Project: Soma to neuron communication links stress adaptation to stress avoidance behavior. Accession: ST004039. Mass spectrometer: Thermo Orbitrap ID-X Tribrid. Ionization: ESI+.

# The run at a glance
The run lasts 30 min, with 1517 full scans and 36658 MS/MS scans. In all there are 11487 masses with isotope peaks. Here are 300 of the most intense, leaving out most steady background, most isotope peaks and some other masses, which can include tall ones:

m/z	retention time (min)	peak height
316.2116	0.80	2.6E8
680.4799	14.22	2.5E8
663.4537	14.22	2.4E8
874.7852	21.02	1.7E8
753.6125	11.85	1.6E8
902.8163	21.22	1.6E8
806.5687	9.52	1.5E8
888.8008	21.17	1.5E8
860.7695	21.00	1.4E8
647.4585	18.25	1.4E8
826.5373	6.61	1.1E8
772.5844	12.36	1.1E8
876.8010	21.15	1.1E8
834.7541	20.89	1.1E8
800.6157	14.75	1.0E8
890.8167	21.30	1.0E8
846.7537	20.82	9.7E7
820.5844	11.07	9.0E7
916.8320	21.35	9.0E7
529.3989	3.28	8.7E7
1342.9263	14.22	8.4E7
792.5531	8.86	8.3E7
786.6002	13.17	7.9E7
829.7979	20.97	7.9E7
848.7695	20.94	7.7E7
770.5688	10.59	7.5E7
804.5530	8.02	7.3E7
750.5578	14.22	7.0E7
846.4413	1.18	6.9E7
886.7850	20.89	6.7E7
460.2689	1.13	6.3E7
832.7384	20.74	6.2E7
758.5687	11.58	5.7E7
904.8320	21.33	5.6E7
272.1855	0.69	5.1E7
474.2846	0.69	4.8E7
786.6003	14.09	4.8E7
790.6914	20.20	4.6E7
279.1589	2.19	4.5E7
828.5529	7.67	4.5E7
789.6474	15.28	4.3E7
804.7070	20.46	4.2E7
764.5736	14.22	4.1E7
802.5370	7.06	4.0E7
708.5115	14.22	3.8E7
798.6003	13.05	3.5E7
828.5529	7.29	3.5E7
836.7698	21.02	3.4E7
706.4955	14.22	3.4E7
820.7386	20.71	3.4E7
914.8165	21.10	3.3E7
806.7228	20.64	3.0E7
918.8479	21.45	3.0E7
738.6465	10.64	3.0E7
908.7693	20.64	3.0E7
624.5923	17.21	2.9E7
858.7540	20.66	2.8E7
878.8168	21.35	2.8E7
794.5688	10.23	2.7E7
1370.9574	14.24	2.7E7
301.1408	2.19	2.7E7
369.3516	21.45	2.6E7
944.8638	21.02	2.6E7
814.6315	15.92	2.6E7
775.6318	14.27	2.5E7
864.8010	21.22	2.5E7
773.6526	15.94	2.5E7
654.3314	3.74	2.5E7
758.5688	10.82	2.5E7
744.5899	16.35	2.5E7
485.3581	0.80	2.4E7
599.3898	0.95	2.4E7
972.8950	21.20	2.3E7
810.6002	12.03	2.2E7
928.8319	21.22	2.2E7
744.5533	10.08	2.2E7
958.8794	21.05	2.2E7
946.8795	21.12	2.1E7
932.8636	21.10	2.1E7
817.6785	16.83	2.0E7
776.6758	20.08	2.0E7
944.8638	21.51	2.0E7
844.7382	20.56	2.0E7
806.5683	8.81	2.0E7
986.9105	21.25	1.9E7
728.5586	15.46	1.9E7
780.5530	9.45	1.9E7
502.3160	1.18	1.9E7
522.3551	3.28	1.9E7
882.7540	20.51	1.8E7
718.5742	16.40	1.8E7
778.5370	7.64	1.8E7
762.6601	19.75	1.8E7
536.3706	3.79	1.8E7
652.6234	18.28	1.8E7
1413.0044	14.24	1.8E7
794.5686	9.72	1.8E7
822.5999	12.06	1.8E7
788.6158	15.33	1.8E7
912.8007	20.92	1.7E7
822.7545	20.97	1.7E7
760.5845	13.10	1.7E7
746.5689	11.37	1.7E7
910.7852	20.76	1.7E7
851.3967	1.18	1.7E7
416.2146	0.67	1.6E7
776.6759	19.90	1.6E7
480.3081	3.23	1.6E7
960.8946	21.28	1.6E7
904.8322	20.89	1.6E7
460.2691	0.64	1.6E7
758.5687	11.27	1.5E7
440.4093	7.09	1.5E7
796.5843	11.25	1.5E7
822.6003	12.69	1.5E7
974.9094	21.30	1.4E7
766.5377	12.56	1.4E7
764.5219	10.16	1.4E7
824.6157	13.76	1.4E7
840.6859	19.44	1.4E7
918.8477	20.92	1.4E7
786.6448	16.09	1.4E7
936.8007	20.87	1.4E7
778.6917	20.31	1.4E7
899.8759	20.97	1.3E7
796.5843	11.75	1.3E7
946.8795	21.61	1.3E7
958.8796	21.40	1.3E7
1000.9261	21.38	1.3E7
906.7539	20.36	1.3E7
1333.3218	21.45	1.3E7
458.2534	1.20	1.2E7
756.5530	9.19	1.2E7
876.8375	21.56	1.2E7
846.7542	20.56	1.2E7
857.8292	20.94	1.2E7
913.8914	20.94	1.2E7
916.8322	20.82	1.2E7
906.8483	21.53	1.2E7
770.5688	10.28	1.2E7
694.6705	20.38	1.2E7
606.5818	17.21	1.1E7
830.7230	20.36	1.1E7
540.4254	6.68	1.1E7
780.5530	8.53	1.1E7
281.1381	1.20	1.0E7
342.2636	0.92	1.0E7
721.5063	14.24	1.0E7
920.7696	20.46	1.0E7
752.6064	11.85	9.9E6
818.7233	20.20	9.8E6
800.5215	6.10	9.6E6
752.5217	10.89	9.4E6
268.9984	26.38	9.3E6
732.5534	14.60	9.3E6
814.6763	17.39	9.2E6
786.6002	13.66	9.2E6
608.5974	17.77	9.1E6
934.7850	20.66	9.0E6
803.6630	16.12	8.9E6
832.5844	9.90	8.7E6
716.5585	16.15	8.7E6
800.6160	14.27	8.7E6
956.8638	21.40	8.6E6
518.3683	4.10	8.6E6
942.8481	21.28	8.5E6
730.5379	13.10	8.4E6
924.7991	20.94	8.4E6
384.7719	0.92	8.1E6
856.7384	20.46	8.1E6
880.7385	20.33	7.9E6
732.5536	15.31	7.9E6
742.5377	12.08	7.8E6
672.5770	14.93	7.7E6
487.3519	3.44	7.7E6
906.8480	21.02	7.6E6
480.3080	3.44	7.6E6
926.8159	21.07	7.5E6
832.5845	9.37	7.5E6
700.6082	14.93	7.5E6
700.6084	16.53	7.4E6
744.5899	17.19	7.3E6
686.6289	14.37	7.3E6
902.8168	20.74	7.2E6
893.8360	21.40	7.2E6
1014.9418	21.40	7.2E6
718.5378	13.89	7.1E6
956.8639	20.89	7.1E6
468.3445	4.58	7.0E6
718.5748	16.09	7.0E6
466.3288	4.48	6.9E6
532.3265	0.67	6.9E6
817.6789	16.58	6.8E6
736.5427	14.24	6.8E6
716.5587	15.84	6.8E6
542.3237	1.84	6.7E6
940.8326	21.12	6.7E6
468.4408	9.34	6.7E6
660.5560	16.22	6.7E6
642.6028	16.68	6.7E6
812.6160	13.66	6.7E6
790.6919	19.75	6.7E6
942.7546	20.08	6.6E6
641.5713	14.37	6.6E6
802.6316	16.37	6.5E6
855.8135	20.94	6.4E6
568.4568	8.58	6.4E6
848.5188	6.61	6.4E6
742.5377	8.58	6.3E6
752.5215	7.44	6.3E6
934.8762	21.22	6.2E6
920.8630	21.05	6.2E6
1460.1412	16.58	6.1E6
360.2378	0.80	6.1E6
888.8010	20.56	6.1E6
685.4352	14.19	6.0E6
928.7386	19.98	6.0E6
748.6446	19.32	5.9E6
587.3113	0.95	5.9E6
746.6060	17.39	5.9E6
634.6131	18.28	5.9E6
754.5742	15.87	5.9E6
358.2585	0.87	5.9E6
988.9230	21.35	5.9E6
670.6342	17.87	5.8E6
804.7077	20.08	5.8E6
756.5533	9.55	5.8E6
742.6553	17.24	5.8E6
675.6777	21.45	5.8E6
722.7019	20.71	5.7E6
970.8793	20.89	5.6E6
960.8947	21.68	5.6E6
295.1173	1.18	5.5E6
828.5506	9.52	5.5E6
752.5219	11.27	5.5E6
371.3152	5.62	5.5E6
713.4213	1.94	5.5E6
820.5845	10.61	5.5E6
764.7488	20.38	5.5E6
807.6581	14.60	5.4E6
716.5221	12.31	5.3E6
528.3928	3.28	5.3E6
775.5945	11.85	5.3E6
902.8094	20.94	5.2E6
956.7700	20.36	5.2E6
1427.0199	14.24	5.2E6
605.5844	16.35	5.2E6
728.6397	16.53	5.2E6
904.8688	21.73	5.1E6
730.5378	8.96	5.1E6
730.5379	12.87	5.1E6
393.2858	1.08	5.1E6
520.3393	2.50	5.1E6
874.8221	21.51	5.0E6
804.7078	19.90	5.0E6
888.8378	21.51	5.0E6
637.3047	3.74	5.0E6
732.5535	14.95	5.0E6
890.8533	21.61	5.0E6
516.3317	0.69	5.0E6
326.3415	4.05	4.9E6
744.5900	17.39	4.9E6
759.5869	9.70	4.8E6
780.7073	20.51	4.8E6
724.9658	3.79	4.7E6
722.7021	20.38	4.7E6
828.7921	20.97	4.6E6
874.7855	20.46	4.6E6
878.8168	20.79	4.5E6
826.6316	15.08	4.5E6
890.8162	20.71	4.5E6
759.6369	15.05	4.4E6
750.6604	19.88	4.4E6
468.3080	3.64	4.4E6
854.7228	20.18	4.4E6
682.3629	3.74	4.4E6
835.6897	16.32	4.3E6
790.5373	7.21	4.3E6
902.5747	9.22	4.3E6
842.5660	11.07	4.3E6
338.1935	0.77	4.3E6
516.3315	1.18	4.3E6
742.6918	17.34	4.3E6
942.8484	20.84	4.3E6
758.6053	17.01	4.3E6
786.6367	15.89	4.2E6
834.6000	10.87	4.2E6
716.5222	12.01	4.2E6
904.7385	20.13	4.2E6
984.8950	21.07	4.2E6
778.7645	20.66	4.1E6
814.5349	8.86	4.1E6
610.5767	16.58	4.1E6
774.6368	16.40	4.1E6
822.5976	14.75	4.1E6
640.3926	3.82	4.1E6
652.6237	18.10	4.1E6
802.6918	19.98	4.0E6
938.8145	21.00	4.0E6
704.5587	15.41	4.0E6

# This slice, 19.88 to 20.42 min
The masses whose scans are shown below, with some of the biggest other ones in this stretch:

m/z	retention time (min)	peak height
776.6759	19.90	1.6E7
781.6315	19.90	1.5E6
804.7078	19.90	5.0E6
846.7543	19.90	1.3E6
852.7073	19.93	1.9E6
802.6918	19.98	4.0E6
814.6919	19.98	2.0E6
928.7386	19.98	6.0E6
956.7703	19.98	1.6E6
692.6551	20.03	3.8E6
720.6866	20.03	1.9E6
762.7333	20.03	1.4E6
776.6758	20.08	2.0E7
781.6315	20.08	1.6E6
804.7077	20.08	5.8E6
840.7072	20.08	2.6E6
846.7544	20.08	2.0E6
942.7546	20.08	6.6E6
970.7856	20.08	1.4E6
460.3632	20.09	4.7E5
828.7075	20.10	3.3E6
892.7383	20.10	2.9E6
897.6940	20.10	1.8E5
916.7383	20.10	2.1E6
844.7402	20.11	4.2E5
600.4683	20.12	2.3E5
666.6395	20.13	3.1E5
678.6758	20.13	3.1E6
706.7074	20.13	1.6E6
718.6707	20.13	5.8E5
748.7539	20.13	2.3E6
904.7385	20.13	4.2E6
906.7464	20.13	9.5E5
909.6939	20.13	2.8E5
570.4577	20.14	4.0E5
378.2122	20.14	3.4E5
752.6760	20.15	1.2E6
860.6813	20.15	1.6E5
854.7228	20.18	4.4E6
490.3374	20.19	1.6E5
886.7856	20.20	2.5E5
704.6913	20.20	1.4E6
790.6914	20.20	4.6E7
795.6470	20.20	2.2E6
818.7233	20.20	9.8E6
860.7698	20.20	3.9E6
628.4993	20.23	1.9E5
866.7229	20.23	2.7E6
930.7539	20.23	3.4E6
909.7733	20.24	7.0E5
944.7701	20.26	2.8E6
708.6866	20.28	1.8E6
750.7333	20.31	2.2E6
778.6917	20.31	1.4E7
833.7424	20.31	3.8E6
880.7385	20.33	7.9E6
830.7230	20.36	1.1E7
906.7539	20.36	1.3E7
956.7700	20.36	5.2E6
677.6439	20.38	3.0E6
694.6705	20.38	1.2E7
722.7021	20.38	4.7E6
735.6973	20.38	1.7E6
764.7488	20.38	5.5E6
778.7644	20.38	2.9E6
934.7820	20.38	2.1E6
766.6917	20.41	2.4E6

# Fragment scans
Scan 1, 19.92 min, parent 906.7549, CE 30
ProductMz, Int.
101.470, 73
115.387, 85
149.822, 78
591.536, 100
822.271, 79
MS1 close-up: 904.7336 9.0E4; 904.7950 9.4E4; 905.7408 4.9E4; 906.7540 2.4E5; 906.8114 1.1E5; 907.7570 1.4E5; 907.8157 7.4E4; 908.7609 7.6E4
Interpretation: The ion is C58H100NO6+. This scan alone may not settle the call. Some main peaks are unassigned, so the spectrum may be mixed.

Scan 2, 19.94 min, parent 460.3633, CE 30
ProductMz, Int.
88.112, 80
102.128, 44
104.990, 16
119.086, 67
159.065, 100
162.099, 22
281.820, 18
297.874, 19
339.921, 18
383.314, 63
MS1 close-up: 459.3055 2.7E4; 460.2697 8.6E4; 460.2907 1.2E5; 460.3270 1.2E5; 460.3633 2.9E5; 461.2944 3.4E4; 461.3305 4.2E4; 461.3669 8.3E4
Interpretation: The ion is C25H50NO6+. Confidence 0.96.
Annotated peaks:
383.314 C23H43O4+ loss of C2H7NO2
159.065 C7H11O4+
119.086 C9H11+

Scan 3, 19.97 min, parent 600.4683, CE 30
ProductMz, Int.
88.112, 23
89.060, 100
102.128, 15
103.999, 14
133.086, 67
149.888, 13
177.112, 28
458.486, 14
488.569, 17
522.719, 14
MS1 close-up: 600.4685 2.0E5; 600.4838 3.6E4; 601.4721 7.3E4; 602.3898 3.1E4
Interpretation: The ion is C30H66NO10+. Confidence 0.99. Class: Organooxygen compounds.
Annotated peaks:
177.112 C8H17O4+
133.086 C6H13O3+
89.060 C4H9O2+

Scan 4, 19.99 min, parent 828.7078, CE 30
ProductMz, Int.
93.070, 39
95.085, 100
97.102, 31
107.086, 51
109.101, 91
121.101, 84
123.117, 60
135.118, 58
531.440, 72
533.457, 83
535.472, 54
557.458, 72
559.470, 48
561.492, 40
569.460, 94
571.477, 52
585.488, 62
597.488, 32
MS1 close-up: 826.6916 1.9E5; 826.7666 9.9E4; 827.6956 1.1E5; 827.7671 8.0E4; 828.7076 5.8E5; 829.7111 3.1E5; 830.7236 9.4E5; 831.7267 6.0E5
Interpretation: The ion is C52H94NO6+. Confidence 1.00. Class: Glycerolipids.
Annotated peaks:
597.488 C39H65O4+
585.488 C38H65O4+
559.470 C36H63O4+
535.472 C34H63O4+
533.457 C34H61O4+
531.440 C34H59O4+
135.118 C10H15+
123.117 C9H15+
121.101 C9H13+
109.101 C8H13+
107.086 C8H11+
97.102 C7H13+
95.085 C7H11+
93.070 C7H9+

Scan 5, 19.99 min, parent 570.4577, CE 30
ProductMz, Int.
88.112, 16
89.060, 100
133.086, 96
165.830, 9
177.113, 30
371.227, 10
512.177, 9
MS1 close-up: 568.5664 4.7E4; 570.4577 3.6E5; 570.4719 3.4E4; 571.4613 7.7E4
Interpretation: Ion C29H64NO9+, likely [M+NH4]+ of C29H60O9; structure open. Confidence 0.94. Class: Organooxygen compounds.
Candidates for C29H60O9 [M+NH4]+, with the chance of each:
CCCCCCCCCCCC(C)OCCOCCOCCOCCOCCOCCOCCOCCO, p=0.26
CCCCCCCCCCCCCOCCOCCOCCOCCOCCOCCOCCOCCO, p=0.14
CCCCCCCCCCC(CC)OCCOCCOCCOCCOCCOCCOCCOCCO (in silico), p=0.04
CCCCCCC(CCCCCC)OCCOCCOCCOCCOCCOCCOCCOCCO (in silico), p=0.03
other, p=0.53
Annotated peaks:
371.227 C16H35O9+
177.113 C8H17O4+
133.086 C6H13O3+
89.060 C4H9O2+

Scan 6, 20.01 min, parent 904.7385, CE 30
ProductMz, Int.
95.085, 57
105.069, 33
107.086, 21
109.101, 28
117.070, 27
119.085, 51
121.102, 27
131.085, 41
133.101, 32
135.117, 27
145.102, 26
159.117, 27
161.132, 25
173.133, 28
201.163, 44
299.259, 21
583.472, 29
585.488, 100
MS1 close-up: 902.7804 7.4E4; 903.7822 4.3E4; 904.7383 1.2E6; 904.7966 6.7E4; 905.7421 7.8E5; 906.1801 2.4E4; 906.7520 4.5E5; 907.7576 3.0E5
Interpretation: Level 3: TG 55:9 | C58H94O6 | [M+NH4]+. Sum composition; the individual chains are not resolved.
Annotated peaks:
585.488 C38H65O4+
583.472 C38H63O4+
201.163 C15H21+
173.133 C13H17+
161.132 C12H17+
159.117 C12H15+
145.102 C11H13+
135.117 C10H15+
133.101 C10H13+
131.085 C10H11+
121.102 C9H13+
119.085 C9H11+
117.070 C9H9+
109.101 C8H13+
107.086 C8H11+
105.069 C8H9+
95.085 C7H11+

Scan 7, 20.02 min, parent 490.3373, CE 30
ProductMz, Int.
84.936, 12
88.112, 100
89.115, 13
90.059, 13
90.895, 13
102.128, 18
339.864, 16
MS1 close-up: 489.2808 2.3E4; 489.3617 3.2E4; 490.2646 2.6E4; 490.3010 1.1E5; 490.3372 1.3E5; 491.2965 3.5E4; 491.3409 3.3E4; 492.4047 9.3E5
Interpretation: Fragments with one fitting formula: 102.128 C6H16N+, 88.112 C5H14N+. Ranked ion formulas (unconfirmed): C25H48NO8+, score 0.34. The spectrum may be mixed.

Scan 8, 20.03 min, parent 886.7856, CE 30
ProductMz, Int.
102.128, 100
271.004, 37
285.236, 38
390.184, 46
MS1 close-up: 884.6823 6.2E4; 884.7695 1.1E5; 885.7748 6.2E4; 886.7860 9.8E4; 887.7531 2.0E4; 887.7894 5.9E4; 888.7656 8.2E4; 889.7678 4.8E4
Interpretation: The ion is C56H104NO6+.

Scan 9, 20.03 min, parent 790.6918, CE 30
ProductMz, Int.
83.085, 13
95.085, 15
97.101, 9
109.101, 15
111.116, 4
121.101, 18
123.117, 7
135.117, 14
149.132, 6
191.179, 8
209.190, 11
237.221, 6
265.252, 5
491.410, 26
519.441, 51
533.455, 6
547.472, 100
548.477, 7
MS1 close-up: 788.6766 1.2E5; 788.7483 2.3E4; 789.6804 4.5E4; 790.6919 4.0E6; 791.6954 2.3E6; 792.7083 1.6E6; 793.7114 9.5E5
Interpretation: Level 3: TG 46:3 | C49H88O6 | [M+NH4]+.
Annotated peaks:
547.472 C35H63O4+
533.455 C34H61O4+
519.441 C33H59O4+
491.410 C31H55O4+
265.252 C18H33O+
237.221 C16H29O+
209.190 C14H25O+
191.179 C14H23+
149.132 C11H17+
135.117 C10H15+
123.117 C9H15+
121.101 C9H13+
111.116 C8H15+
109.101 C8H13+
97.101 C7H13+
95.085 C7H11+
83.085 C6H11+

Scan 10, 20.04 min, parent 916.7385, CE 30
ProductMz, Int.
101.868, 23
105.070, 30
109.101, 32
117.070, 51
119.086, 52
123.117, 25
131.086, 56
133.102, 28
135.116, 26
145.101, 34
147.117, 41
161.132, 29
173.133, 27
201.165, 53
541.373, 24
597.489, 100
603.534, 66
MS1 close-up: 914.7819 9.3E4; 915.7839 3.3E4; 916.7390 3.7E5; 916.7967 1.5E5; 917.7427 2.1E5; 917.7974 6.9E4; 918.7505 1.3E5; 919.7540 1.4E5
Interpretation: The ion is C59H98NO6+. Confidence 1.00. Class: Glycerolipids.
Annotated peaks:
603.534 C39H71O4+
597.489 C42H63NO+•
161.132 C12H17+
147.117 C11H15+
145.101 C11H13+
135.116 C10H15+
133.102 C10H13+
131.086 C10H11+
123.117 C9H15+
119.086 C9H11+
117.070 C9H9+
109.101 C8H13+
105.070 C8H9+

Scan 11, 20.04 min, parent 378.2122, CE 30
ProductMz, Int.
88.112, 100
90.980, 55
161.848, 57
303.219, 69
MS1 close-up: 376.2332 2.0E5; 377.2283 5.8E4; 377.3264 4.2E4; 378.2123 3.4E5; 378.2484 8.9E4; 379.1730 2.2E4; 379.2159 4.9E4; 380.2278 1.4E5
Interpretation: Best ion formula, uncertain: C17H32NO8+. This scan alone may not settle the call.

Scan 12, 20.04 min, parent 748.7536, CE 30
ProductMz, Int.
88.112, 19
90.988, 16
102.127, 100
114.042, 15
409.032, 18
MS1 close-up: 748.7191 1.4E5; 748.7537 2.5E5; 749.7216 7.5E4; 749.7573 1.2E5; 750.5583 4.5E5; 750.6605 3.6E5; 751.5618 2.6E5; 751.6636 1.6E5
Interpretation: Best ion formula, uncertain: C49H98NO3+. Confidence 0.85.
Annotated peaks:
102.127 C6H16N+
88.112 C5H14N+

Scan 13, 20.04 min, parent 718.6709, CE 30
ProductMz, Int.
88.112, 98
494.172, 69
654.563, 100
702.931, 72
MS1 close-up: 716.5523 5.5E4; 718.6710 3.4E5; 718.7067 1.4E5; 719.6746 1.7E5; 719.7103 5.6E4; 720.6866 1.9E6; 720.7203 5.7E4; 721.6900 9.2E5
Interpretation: The ion is C46H88NO4+. This scan alone may not settle the call. Some main peaks are unassigned, so the spectrum may be mixed.

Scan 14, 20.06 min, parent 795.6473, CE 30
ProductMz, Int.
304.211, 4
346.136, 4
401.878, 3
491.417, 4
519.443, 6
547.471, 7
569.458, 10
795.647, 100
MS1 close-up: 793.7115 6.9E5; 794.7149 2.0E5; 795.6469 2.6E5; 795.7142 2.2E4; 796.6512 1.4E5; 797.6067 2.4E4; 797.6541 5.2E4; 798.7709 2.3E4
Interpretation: Appears at about the same time as scan 9, and together they fit one molecule, C49H88O6, as [M+NH4]+ there and [M+Na]+ here. So this ion is probably C49H88NaO6+.

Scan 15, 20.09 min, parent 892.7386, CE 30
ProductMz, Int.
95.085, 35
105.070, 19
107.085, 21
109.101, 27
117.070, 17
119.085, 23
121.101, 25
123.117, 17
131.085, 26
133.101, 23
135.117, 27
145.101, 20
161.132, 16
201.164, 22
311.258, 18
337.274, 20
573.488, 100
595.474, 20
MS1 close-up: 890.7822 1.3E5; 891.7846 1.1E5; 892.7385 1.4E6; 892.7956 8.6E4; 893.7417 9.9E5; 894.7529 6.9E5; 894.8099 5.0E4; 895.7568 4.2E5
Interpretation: [M+NH4]+ of TG 54:8, C57H94O6 (rule-based lipid annotation).
Annotated peaks:
573.488 C37H65O4+
337.274 C21H37O3+
311.258 C19H35O3+
201.164 C15H21+
161.132 C12H17+
145.101 C11H13+
135.117 C10H15+
133.101 C10H13+
131.085 C10H11+
123.117 C9H15+
121.101 C9H13+
119.085 C9H11+
117.070 C9H9+
109.101 C8H13+
107.085 C8H11+
105.070 C8H9+
95.085 C7H11+

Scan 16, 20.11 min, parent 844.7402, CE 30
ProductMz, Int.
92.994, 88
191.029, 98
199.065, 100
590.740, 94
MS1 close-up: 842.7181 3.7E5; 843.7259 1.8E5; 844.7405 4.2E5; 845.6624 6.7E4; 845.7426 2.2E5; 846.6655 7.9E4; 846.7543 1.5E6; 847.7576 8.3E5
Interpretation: The ion is C53H98NO6+. This scan alone may not settle the call. Some main peaks are unassigned, so the spectrum may be mixed.

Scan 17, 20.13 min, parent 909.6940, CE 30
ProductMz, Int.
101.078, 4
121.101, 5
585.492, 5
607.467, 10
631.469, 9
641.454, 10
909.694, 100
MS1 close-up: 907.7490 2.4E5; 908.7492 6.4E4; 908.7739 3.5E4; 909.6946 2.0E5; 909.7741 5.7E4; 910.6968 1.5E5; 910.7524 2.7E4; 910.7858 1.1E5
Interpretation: Elutes with scan 6, and the two masses fit one molecule, C58H94O6, as [M+NH4]+ there and [M+Na]+ here. The ion is then C58H94NaO6+.
Annotated peaks:
909.694 C58H94NaO6+ precursor
631.469 C40H64NaO4+
607.467 C38H64NaO4+
121.101 C9H13+

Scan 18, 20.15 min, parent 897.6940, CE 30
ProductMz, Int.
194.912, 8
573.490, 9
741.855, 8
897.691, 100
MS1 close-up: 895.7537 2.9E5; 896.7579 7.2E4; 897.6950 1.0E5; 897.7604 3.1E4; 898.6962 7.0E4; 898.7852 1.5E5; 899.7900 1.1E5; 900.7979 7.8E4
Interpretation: Elutes with scan 15, and together they fit one molecule, C57H94O6, as [M+NH4]+ there and [M+Na]+ here. So this ion is probably C57H94NaO6+.

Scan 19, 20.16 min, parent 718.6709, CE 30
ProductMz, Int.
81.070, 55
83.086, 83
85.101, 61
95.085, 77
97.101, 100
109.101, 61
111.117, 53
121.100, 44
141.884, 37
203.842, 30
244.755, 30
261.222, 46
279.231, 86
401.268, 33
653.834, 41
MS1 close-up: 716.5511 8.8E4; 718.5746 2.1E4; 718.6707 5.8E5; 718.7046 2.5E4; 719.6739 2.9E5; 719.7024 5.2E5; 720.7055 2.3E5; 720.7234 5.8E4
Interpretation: The ion is C46H88NO4+. Confidence 0.98.
Annotated peaks:
279.231 C18H31O2+
121.100 C9H13+
111.117 C8H15+
109.101 C8H13+
97.101 C7H13+
95.085 C7H11+
85.101 C6H13+
83.086 C6H11+
81.070 C6H9+

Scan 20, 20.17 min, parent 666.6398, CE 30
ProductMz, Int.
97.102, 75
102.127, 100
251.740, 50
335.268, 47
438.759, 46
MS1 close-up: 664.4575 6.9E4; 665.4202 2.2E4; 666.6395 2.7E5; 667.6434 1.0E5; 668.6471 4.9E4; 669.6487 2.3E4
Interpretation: Best ion formula, uncertain: C42H84NO4+. Confidence 0.62.
Annotated peaks:
97.102 C7H13+

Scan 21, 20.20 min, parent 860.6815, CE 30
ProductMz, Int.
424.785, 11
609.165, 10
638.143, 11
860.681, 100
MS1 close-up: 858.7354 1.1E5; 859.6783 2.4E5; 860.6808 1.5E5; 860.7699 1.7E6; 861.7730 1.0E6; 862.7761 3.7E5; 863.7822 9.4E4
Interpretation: Best ion formula, uncertain: C54H92NaO6+. What was isolated is the M+1 isotope of that ion. The spectrum may be mixed.

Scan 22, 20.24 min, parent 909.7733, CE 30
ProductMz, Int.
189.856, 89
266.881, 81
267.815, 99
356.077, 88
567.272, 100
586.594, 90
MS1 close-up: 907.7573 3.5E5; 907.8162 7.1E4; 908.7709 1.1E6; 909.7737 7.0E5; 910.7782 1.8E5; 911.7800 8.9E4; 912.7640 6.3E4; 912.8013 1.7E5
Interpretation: The ion is C58H102NO6+. What was isolated is the M+1 isotope of that ion.

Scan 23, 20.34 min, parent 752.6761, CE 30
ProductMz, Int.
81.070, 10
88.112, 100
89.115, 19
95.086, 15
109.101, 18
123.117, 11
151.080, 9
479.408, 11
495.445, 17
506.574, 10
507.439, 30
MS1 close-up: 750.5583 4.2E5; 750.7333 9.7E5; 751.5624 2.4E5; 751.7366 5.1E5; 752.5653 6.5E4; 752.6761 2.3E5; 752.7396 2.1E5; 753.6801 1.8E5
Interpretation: The ion is C46H90NO6+. Confidence 0.99. Class: Glycerolipids.
Annotated peaks:
507.439 C32H59O4+
479.408 C30H55O4+
123.117 C9H15+
109.101 C8H13+
95.086 C7H11+
81.070 C6H9+

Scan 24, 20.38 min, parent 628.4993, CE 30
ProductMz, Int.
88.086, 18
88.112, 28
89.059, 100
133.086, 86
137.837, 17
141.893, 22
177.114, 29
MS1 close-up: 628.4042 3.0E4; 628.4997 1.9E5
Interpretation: The ion is C32H70NO10+. Confidence 0.96.
Annotated peaks:
177.114 C11H15NO+•
133.086 C6H13O3+
89.059 C4H9O2+

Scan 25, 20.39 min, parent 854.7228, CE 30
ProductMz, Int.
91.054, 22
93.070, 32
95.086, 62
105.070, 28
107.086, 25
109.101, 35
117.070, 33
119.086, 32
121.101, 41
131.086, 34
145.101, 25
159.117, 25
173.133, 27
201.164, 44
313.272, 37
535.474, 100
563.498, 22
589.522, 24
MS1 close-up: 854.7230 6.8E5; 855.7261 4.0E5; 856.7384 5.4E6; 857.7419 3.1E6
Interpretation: The ion is C54H96NO6+. Confidence 0.99. Class: Glycerolipids.
Annotated peaks:
589.522 C41H67NO+•
535.474 C37H61NO+•
201.164 C15H21+
173.133 C13H17+
159.117 C12H15+
145.101 C11H13+
131.086 C10H11+
121.101 C9H13+
119.086 C9H11+
117.070 C9H9+
109.101 C8H13+
107.086 C8H11+
105.070 C8H9+
95.086 C7H11+
93.070 C7H9+
91.054 C7H7+

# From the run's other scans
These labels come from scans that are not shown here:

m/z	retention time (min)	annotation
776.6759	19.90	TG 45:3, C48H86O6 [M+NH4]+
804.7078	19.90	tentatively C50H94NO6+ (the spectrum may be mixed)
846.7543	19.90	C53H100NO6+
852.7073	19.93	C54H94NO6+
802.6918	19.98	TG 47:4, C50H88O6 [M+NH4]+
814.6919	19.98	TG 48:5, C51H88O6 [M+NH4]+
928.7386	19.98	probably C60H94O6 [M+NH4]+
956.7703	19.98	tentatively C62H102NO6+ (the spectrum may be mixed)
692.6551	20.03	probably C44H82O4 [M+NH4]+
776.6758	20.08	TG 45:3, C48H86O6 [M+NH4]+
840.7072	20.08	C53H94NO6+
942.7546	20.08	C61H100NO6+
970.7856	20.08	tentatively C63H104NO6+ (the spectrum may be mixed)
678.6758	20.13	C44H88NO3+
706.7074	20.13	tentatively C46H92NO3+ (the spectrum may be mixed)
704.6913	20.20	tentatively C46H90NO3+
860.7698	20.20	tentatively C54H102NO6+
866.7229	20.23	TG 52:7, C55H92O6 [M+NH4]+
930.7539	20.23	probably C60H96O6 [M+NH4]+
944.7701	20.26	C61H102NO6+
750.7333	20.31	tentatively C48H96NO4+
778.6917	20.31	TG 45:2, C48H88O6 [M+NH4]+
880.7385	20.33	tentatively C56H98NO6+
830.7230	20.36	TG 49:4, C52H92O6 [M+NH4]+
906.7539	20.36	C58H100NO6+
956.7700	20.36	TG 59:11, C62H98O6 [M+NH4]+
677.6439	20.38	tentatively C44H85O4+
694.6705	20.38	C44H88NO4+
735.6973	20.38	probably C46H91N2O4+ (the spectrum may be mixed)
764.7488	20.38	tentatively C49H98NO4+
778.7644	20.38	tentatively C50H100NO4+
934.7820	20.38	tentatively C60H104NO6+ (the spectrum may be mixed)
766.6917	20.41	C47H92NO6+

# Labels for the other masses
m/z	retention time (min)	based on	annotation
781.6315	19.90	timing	probably [M+Na]+ of the molecule that gives 776.6759 (TG 45:3)
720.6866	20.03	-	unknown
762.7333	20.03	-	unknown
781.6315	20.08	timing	probably [M+Na]+ of the molecule that gives 776.6758 (TG 45:3)
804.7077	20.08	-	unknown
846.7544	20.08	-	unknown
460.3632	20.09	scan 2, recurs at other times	C25H50NO6+ (perhaps background, or a peak's tail)
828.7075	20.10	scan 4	C52H94NO6+
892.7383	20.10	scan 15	TG 54:8, C57H94O6 [M+NH4]+
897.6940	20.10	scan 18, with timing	probably [M+Na]+ of the molecule that gives 892.7383 (TG 54:8)
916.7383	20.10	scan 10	C59H98NO6+
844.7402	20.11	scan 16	probably C53H98NO6+ (the spectrum may be mixed)
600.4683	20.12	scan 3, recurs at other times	C30H66NO10+ (perhaps background, or a peak's tail)
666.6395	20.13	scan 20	tentatively C42H84NO4+
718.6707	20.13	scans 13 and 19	probably C46H88NO4+ (the spectrum may be mixed)
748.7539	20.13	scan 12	tentatively C49H98NO3+
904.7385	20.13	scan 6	TG 55:9, C58H94O6 [M+NH4]+
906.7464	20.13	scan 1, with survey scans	probably an isotope peak of 904.7385, and not the ion that its scan alone suggests
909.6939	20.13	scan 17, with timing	probably [M+Na]+ of the molecule that gives 904.7385 (TG 55:9)
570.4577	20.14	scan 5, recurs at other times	probably C29H60O9 [M+NH4]+ (perhaps background, or a peak's tail)
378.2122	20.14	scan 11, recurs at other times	tentatively C17H32NO8+ (perhaps background, or a peak's tail)
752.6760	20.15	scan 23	C46H90NO6+
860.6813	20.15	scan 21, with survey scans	probably an isotope peak of 859.6783
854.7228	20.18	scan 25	C54H96NO6+
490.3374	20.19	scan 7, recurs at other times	unknown (perhaps background, or a peak's tail)
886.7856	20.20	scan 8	probably C56H104NO6+
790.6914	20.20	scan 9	TG 46:3, C49H88O6 [M+NH4]+
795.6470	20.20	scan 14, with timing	probably [M+Na]+ of the molecule that gives 790.6914 (TG 46:3)
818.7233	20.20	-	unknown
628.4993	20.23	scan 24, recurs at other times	C32H70NO10+ (perhaps background, or a peak's tail)
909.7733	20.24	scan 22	perhaps an isotope peak of C58H102NO6+
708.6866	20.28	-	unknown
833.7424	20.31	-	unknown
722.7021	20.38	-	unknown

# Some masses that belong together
- At 19.90 min, 2 masses probably come from one molecule, TG 45:3 (C48H86O6): 776.6759 [M+NH4]+ and 781.6315 [M+Na]+.
- At 20.08 min, 2 masses probably come from one molecule, TG 45:3 (C48H86O6): 776.6758 [M+NH4]+ and 781.6315 [M+Na]+.
- At 20.10 min, 2 masses probably come from one molecule, TG 54:8 (C57H94O6): 892.7383 [M+NH4]+ and 897.6940 [M+Na]+.
- At 20.13 min, 2 masses probably come from one molecule, TG 55:9 (C58H94O6): 904.7385 [M+NH4]+ and 909.6939 [M+Na]+.
- At 20.20 min, 2 masses probably come from one molecule, TG 46:3 (C49H88O6): 790.6914 [M+NH4]+ and 795.6470 [M+Na]+.